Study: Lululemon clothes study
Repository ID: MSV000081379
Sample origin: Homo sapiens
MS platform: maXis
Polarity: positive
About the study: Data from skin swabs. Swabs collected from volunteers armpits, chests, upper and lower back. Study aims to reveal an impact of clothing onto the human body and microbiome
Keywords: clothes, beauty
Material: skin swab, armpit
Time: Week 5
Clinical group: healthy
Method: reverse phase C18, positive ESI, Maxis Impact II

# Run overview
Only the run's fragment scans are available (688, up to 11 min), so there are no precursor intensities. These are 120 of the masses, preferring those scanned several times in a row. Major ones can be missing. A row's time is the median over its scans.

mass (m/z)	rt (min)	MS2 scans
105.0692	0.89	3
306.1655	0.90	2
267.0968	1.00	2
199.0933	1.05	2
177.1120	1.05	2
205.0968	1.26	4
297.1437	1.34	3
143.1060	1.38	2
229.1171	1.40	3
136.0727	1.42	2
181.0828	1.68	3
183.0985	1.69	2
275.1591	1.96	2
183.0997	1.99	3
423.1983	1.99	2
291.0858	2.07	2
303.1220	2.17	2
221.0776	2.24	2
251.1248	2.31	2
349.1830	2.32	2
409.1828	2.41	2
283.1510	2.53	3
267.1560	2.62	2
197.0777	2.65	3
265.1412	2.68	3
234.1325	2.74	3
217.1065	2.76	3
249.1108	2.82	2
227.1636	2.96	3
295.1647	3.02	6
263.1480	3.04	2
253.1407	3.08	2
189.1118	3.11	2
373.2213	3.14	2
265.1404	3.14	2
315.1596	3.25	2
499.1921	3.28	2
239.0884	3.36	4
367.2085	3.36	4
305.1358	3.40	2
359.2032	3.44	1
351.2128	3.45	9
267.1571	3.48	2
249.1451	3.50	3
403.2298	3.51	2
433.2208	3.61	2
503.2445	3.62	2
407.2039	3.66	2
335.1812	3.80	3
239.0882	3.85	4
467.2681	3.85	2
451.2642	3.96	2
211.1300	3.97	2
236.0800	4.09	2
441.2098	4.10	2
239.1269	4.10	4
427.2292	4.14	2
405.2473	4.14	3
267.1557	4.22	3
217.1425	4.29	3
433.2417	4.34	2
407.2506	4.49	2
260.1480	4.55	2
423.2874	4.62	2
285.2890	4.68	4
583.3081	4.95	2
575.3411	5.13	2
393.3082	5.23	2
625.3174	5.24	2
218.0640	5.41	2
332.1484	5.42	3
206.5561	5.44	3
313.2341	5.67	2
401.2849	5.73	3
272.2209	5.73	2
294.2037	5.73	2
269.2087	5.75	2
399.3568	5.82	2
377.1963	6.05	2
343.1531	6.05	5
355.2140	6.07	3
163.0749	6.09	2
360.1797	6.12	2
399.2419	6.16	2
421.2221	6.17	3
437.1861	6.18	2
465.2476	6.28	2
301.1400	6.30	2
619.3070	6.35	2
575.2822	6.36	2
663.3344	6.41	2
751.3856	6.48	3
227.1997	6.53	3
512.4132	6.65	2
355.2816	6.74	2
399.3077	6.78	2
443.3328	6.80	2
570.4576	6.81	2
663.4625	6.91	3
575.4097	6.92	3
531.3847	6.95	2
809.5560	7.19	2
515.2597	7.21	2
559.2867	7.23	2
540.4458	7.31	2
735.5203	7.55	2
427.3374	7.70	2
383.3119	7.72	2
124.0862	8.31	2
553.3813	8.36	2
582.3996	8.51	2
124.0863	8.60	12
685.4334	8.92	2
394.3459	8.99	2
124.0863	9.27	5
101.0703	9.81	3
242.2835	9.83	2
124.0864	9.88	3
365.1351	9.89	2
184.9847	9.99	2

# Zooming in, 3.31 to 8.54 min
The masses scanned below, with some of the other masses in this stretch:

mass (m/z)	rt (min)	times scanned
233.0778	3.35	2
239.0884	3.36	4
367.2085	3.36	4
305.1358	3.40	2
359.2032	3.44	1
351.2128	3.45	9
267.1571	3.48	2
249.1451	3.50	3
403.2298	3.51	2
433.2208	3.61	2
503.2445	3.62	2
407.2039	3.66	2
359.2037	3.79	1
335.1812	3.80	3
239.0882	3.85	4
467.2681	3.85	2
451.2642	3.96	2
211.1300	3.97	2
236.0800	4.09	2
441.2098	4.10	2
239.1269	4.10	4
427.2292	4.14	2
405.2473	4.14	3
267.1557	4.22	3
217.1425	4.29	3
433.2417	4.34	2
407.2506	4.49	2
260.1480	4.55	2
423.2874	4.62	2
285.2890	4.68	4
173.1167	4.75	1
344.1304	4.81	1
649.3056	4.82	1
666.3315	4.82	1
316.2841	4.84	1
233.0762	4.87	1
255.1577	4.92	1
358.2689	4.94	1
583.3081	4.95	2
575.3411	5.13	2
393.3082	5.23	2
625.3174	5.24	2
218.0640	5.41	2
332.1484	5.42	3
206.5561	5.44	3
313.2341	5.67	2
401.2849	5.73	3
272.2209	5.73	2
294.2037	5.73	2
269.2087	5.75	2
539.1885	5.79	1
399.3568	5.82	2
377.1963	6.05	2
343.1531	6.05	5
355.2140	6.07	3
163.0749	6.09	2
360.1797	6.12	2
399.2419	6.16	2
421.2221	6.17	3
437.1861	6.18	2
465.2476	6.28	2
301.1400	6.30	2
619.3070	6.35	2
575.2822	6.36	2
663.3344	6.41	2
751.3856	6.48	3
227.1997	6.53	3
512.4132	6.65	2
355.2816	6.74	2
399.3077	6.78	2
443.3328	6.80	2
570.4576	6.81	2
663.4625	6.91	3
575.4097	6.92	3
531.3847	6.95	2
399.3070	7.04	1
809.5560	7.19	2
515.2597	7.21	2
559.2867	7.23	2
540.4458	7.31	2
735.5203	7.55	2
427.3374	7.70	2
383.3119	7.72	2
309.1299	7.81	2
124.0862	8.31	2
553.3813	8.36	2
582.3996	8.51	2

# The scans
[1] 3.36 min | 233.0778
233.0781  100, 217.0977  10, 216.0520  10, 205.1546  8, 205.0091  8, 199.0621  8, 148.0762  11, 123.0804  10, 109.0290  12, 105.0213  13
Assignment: Ion formula probably C11H14NaO4+. This ion alone may not settle the call.

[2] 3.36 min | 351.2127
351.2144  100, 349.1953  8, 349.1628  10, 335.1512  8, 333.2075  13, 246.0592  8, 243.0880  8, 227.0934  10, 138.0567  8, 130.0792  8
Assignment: Ion formula probably C20H31O5+. A better scan would help confirm this.

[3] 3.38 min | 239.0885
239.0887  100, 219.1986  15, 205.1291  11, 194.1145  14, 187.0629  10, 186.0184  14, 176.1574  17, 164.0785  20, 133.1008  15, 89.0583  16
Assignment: Ion formula probably C10H16NaO5+. This ion alone may not settle the call.

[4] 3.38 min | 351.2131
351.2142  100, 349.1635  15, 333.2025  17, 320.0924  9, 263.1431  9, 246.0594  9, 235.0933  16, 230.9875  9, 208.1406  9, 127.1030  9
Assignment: Ion formula probably C20H31O5+. A better scan would help confirm this.

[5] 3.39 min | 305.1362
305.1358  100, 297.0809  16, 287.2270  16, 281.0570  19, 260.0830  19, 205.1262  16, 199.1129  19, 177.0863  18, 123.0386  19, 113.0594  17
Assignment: Ion formula probably C15H22NaO5+. This ion alone may not settle the call. Much of the strong signal is not assigned to this ion.

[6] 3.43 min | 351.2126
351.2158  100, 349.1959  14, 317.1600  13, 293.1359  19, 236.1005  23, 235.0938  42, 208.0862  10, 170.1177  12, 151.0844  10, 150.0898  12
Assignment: Ion formula probably C20H31O5+. A better scan would help confirm this.

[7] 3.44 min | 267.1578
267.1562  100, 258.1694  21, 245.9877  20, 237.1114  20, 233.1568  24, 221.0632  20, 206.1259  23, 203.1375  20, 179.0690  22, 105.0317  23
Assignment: Ion formula probably C15H23O4+. A better scan would help confirm this. Much of the strong signal is not assigned to this ion.

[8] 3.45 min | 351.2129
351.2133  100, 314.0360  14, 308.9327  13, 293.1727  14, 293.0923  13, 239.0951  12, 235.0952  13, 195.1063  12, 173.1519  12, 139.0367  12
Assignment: Ion formula probably C20H31O5+. A better scan would help confirm this.

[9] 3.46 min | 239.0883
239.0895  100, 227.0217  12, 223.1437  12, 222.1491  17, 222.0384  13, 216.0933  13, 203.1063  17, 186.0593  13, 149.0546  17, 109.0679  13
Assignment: Ion formula probably C10H16NaO5+. This ion alone may not settle the call. Much of the strong signal is not assigned to this ion.

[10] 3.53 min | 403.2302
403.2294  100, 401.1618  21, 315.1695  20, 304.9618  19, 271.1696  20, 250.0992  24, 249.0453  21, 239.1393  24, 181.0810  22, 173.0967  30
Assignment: Ion formula probably C18H36NaO8+. This ion alone may not settle the call. Much of the strong signal is not assigned to this ion.

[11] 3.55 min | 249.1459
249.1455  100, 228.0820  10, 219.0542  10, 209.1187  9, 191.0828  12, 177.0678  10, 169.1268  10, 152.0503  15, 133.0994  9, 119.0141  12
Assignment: Ion formula probably C13H22NaO3+. This ion alone may not settle the call.

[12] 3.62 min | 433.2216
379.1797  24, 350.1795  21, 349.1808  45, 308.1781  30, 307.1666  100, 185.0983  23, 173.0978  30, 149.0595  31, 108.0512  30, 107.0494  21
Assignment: C24H33O7+; most likely C24H32O7 as [M+H]+. No structure assigned.
Assigned peaks:
- 107.0494 = C7H7O+
- 149.0595 = C9H9O2+
- 173.0978 = C12H13O+
- 185.0983 = C13H13O+
- 307.1666 = C21H23O2+
- 349.1808 = C23H25O3+
- 379.1797 = C20H27O7+
Structure candidates for C24H32O7 [M+H]+, most likely first:
- CCOC(=O)OC1(C(=O)CO)CCC2C3CCC4=CC(=O)C=CC4(C)C3C(O)CC21C (33%)
- CCOC(=O)OC1(C(=O)OC)CCC2C3CCC4=CC(=O)C=CC4(C)C3C(O)CC21C (6%)
- CCOC(=O)OCC(=O)C1(O)CCC2C3CCC4=CC(=O)C=CC4(C)C3C(O)CC21C (6%)
- COCC(=O)OCC(=O)C1(O)CCC2C3CCC4=CC(=O)C=CC4(C)C3C(O)CC21C (4%)
- CC(=O)OCC(=O)C1(O)C(C)(O)CC2C3CCC4=CC(=O)C=CC4(C)C3C(O)CC21C (3%)
- other (48%)

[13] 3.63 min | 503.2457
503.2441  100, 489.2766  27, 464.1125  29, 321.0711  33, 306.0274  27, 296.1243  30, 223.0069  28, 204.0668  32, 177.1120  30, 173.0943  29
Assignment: The ion is C22H40NaO11+. This ion alone may not settle the call. Much of the strong signal is not assigned to this ion.

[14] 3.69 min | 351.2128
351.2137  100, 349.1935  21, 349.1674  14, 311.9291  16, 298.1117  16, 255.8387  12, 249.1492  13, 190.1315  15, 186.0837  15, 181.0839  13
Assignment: Ion formula probably C20H31O5+. A better scan would help confirm this. Much of the strong signal is not assigned to this ion.

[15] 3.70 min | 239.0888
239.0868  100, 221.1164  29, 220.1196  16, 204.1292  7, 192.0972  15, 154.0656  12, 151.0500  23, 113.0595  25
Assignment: Ion formula probably C10H16NaO5+. This ion alone may not settle the call.

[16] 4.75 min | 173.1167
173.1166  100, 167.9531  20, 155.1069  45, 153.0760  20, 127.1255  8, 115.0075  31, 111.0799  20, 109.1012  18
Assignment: C9H17O3+; most likely C9H16O3 as [M+H]+. No structure assigned.
Assigned peaks:
- 109.1012 = C8H13+
- 111.0799 = C7H11O+
- 155.1069 = C9H15O2+
- 173.1166 = C9H17O3+ (precursor)
Structure candidates for C9H16O3 [M+H]+, most likely first:
- CC1CC2OC(C)(CC2CO)O1 (14%)
- 7-methyl-1,4-dioxaspiro[4.5]decan-7-ol, CC1(O)CCCC2(C1)OCCO2 (6%)
- 7-methyl-1,4-dioxaspiro[4.5]decan-8-ol, CC1CC2(CCC1O)OCCO2 (4%)
- other (76%)

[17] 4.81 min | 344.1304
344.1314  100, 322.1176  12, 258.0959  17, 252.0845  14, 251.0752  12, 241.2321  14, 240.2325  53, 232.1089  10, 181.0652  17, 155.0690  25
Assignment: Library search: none. No formula scored well.

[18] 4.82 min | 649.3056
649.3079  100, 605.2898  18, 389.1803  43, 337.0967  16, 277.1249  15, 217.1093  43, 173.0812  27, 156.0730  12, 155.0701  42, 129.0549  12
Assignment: Ion formula probably C30H49O15+. This ion alone may not settle the call.
Assigned peaks:
- 129.0549 = C6H9O3+
- 155.0701 = C8H11O3+
- 173.0812 = C8H13O4+
- 217.1093 = C10H17O5+
- 277.1249 = C19H17O2+
- 337.0967 = C9H21O13+
- 389.1803 = C18H29O9+
- 649.3079 = C30H49O15+ (precursor)

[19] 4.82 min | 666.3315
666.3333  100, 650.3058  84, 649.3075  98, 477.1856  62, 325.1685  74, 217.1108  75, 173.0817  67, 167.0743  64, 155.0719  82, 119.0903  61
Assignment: The ion is C30H52NO15+. Class: Carboxylic acids and derivatives. A better scan would help confirm this.
Assigned peaks:
- 155.0719 = C8H11O3+
- 173.0817 = C8H13O4+
- 477.1856 = C17H33O15+
- 649.3075 = C30H49O15+
- 650.3058 = C29H48NO15+
- 666.3333 = C30H52NO15+ (precursor)

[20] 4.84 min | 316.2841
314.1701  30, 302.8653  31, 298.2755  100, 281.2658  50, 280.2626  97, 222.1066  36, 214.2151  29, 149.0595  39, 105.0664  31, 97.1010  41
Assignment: Ion formula probably C18H38NO3+. Much of the strong signal is not assigned to this ion.

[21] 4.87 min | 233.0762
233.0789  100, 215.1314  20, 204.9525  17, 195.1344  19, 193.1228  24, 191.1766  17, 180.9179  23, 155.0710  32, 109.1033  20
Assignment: Ion formula probably C11H14NaO4+. A better scan would help confirm this. Much of the strong signal is not assigned to this ion.

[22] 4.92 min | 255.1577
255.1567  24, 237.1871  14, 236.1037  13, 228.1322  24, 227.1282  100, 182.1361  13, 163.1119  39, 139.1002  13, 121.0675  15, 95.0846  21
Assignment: The ion is C14H23O4+. A better scan would help confirm this.

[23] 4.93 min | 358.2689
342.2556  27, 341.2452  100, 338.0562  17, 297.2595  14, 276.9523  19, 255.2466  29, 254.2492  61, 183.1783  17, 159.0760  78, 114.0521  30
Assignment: Ion formula probably C18H36N3O4+.

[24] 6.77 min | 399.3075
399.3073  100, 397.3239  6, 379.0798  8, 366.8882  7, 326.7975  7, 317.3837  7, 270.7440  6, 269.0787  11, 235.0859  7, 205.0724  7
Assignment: Ion formula probably C21H44NaO5+. This ion alone may not settle the call.

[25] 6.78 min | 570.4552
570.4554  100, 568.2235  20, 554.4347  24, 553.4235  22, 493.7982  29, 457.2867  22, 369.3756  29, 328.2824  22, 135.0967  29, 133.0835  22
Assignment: Ion formula probably C29H64NO9+. A better scan would help confirm this. Much of the strong signal is not assigned to this ion.

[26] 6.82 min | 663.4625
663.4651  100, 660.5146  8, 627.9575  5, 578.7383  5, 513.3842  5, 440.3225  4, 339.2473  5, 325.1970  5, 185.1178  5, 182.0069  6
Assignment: Ion formula probably C33H68NaO11+. This ion alone may not settle the call.

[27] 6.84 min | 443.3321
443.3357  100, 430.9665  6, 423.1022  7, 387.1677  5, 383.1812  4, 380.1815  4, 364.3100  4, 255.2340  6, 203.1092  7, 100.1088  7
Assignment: Ion formula probably C23H48NaO6+. This ion alone may not settle the call.

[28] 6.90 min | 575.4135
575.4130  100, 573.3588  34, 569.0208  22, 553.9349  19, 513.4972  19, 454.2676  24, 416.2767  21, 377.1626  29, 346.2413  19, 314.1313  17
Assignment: Ion formula probably C29H60NaO9+. This ion alone may not settle the call. Much of the strong signal is not assigned to this ion.

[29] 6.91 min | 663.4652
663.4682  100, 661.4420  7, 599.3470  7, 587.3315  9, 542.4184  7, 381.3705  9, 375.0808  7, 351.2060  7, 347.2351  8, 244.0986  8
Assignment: Ion formula probably C33H68NaO11+. This ion alone may not settle the call.

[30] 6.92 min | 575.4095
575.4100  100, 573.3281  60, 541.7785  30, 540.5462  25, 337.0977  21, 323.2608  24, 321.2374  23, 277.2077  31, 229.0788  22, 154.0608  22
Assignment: Ion formula probably C29H60NaO9+. This ion alone may not settle the call. Much of the strong signal is not assigned to this ion.

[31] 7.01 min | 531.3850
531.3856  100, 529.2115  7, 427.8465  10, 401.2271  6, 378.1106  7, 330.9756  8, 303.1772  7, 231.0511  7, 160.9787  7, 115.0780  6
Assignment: Ion formula probably C27H56NaO8+. This ion alone may not settle the call.

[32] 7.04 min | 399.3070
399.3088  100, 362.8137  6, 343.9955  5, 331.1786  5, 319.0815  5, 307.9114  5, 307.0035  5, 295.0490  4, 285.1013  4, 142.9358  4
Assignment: The ion is C21H44NaO5+. This ion alone may not settle the call.

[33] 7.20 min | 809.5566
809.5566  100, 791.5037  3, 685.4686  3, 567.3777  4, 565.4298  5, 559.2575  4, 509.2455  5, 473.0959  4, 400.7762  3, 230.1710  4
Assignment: Ion formula probably C40H82NaO14+. This ion alone may not settle the call.

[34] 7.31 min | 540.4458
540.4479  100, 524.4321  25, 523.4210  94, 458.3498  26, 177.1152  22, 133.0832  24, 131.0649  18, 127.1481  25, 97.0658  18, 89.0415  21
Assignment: Ion formula probably C28H62NO8+. A better scan would help confirm this.

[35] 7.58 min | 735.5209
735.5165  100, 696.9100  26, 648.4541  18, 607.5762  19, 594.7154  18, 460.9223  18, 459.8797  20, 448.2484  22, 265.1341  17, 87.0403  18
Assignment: Ion formula probably C37H76NaO12+. This ion alone may not settle the call.

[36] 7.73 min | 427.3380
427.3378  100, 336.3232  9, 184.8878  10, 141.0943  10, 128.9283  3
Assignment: The ion is C23H48NaO5+. This ion alone may not settle the call.

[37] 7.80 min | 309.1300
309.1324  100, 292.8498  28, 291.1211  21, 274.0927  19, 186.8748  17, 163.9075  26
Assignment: The ion is C14H22NaO6+. This ion alone may not settle the call.

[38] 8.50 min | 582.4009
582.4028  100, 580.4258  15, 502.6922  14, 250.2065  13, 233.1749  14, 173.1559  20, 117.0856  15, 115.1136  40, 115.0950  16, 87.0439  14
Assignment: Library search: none. No formula scored well. Small ions: 115.1136 C7H15O+, 87.0439 C4H7O2+.

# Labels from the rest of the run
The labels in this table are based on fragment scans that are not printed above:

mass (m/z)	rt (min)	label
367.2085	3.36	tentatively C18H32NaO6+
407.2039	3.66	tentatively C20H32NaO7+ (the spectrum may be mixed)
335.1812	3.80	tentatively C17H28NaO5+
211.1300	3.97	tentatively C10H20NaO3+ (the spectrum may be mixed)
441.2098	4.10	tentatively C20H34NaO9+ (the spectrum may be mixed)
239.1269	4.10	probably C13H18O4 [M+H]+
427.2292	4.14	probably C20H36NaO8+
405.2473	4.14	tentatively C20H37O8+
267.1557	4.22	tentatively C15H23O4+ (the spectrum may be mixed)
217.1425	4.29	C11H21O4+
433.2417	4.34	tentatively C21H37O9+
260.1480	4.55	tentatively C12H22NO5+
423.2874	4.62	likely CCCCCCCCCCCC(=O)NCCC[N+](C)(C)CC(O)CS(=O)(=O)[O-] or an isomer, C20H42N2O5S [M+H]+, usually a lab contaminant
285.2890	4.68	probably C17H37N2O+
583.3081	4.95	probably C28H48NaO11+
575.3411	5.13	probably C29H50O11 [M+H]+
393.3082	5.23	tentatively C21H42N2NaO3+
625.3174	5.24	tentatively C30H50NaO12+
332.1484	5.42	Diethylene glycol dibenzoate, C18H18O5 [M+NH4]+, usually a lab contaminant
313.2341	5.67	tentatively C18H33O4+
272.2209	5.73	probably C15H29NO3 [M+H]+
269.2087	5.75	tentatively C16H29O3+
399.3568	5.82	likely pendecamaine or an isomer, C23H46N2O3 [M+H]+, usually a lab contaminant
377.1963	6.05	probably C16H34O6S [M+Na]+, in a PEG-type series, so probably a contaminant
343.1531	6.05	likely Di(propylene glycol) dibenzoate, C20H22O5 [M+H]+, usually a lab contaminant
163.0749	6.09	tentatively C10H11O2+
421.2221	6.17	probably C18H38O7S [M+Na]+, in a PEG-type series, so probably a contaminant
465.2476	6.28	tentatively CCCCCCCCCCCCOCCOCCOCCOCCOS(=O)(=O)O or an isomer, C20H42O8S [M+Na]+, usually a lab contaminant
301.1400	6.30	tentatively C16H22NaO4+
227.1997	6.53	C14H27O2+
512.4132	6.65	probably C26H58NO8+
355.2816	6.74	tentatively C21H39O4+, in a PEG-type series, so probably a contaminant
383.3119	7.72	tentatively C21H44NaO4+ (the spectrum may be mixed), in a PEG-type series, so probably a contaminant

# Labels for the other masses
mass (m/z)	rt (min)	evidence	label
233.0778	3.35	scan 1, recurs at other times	tentatively C11H14NaO4+ (perhaps background, or a peak's tail)
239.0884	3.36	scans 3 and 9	tentatively C10H16NaO5+
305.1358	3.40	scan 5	tentatively C15H22NaO5+ (the spectrum may be mixed)
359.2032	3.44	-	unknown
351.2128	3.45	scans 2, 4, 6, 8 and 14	tentatively C20H31O5+
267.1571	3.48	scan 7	tentatively C15H23O4+ (the spectrum may be mixed)
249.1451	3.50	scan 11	tentatively C13H22NaO3+
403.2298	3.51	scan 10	tentatively C18H36NaO8+ (the spectrum may be mixed)
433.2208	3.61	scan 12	probably C24H32O7 [M+H]+
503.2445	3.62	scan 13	probably C22H40NaO11+ (the spectrum may be mixed)
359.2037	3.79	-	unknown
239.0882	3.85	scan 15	tentatively C10H16NaO5+
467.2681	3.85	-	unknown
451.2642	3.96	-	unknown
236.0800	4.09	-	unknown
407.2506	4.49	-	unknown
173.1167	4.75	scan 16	probably C9H16O3 [M+H]+
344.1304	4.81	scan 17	unknown
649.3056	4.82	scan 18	tentatively C30H49O15+
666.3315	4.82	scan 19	probably C30H52NO15+
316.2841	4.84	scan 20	tentatively C18H38NO3+ (the spectrum may be mixed)
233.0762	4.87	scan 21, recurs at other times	tentatively C11H14NaO4+ (the spectrum may be mixed) (perhaps background, or a peak's tail)
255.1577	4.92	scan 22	probably C14H23O4+
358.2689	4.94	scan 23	tentatively C18H36N3O4+
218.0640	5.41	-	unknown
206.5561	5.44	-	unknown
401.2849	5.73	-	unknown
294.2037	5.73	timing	probably [M+Na]+ of the molecule that gives 272.2209 (C15H29NO3)
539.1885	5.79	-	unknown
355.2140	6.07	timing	probably [M+H]+ of the molecule that gives 377.1963 (C16H34O6S), in a PEG-type series, so probably a contaminant
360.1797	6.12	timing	probably [M+NH4]+ of the molecule that gives 343.1531 (likely Di(propylene glycol) dibenzoate), usually a lab contaminant
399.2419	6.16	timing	probably [M+H]+ of the molecule that gives 421.2221 (C18H38O7S), in a PEG-type series, so probably a contaminant
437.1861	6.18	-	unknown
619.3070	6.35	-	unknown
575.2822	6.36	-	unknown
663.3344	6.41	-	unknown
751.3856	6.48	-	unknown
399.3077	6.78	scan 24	tentatively C21H44NaO5+, in a PEG-type series, so probably a contaminant
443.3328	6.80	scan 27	tentatively C23H48NaO6+, in a PEG-type series, so probably a contaminant
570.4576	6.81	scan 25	tentatively C29H64NO9+ (the spectrum may be mixed)
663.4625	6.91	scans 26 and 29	tentatively C33H68NaO11+, in a PEG-type series, so probably a contaminant
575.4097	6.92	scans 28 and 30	tentatively C29H60NaO9+ (the spectrum may be mixed), in a PEG-type series, so probably a contaminant
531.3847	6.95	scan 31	tentatively C27H56NaO8+, in a PEG-type series, so probably a contaminant
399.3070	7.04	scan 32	probably C21H44NaO5+, in a PEG-type series, so probably a contaminant
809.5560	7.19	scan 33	tentatively C40H82NaO14+
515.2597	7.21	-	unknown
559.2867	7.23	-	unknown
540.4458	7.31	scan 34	tentatively C28H62NO8+
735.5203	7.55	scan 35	tentatively C37H76NaO12+
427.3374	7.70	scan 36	probably C23H48NaO5+, in a PEG-type series, so probably a contaminant
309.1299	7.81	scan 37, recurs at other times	probably C14H22NaO6+ (perhaps background, or a peak's tail)
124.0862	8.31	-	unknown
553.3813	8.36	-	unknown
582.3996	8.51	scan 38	unknown

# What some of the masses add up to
- At 5.73 min, 2 masses probably come from one molecule, C15H29NO3: 272.2209 [M+H]+ and 294.2037 [M+Na]+.
- At 6.05 min, 2 masses probably come from one molecule, C16H34O6S, in a PEG-type series, so probably a contaminant: 377.1963 [M+Na]+ and 355.2140 [M+H]+.
- At 6.05 min, 2 masses probably come from one molecule, likely Di(propylene glycol) dibenzoate (C20H22O5), usually a lab contaminant: 343.1531 [M+H]+ and 360.1797 [M+NH4]+.
- At 6.17 min, 2 masses probably come from one molecule, C18H38O7S, in a PEG-type series, so probably a contaminant: 421.2221 [M+Na]+ and 399.2419 [M+H]+.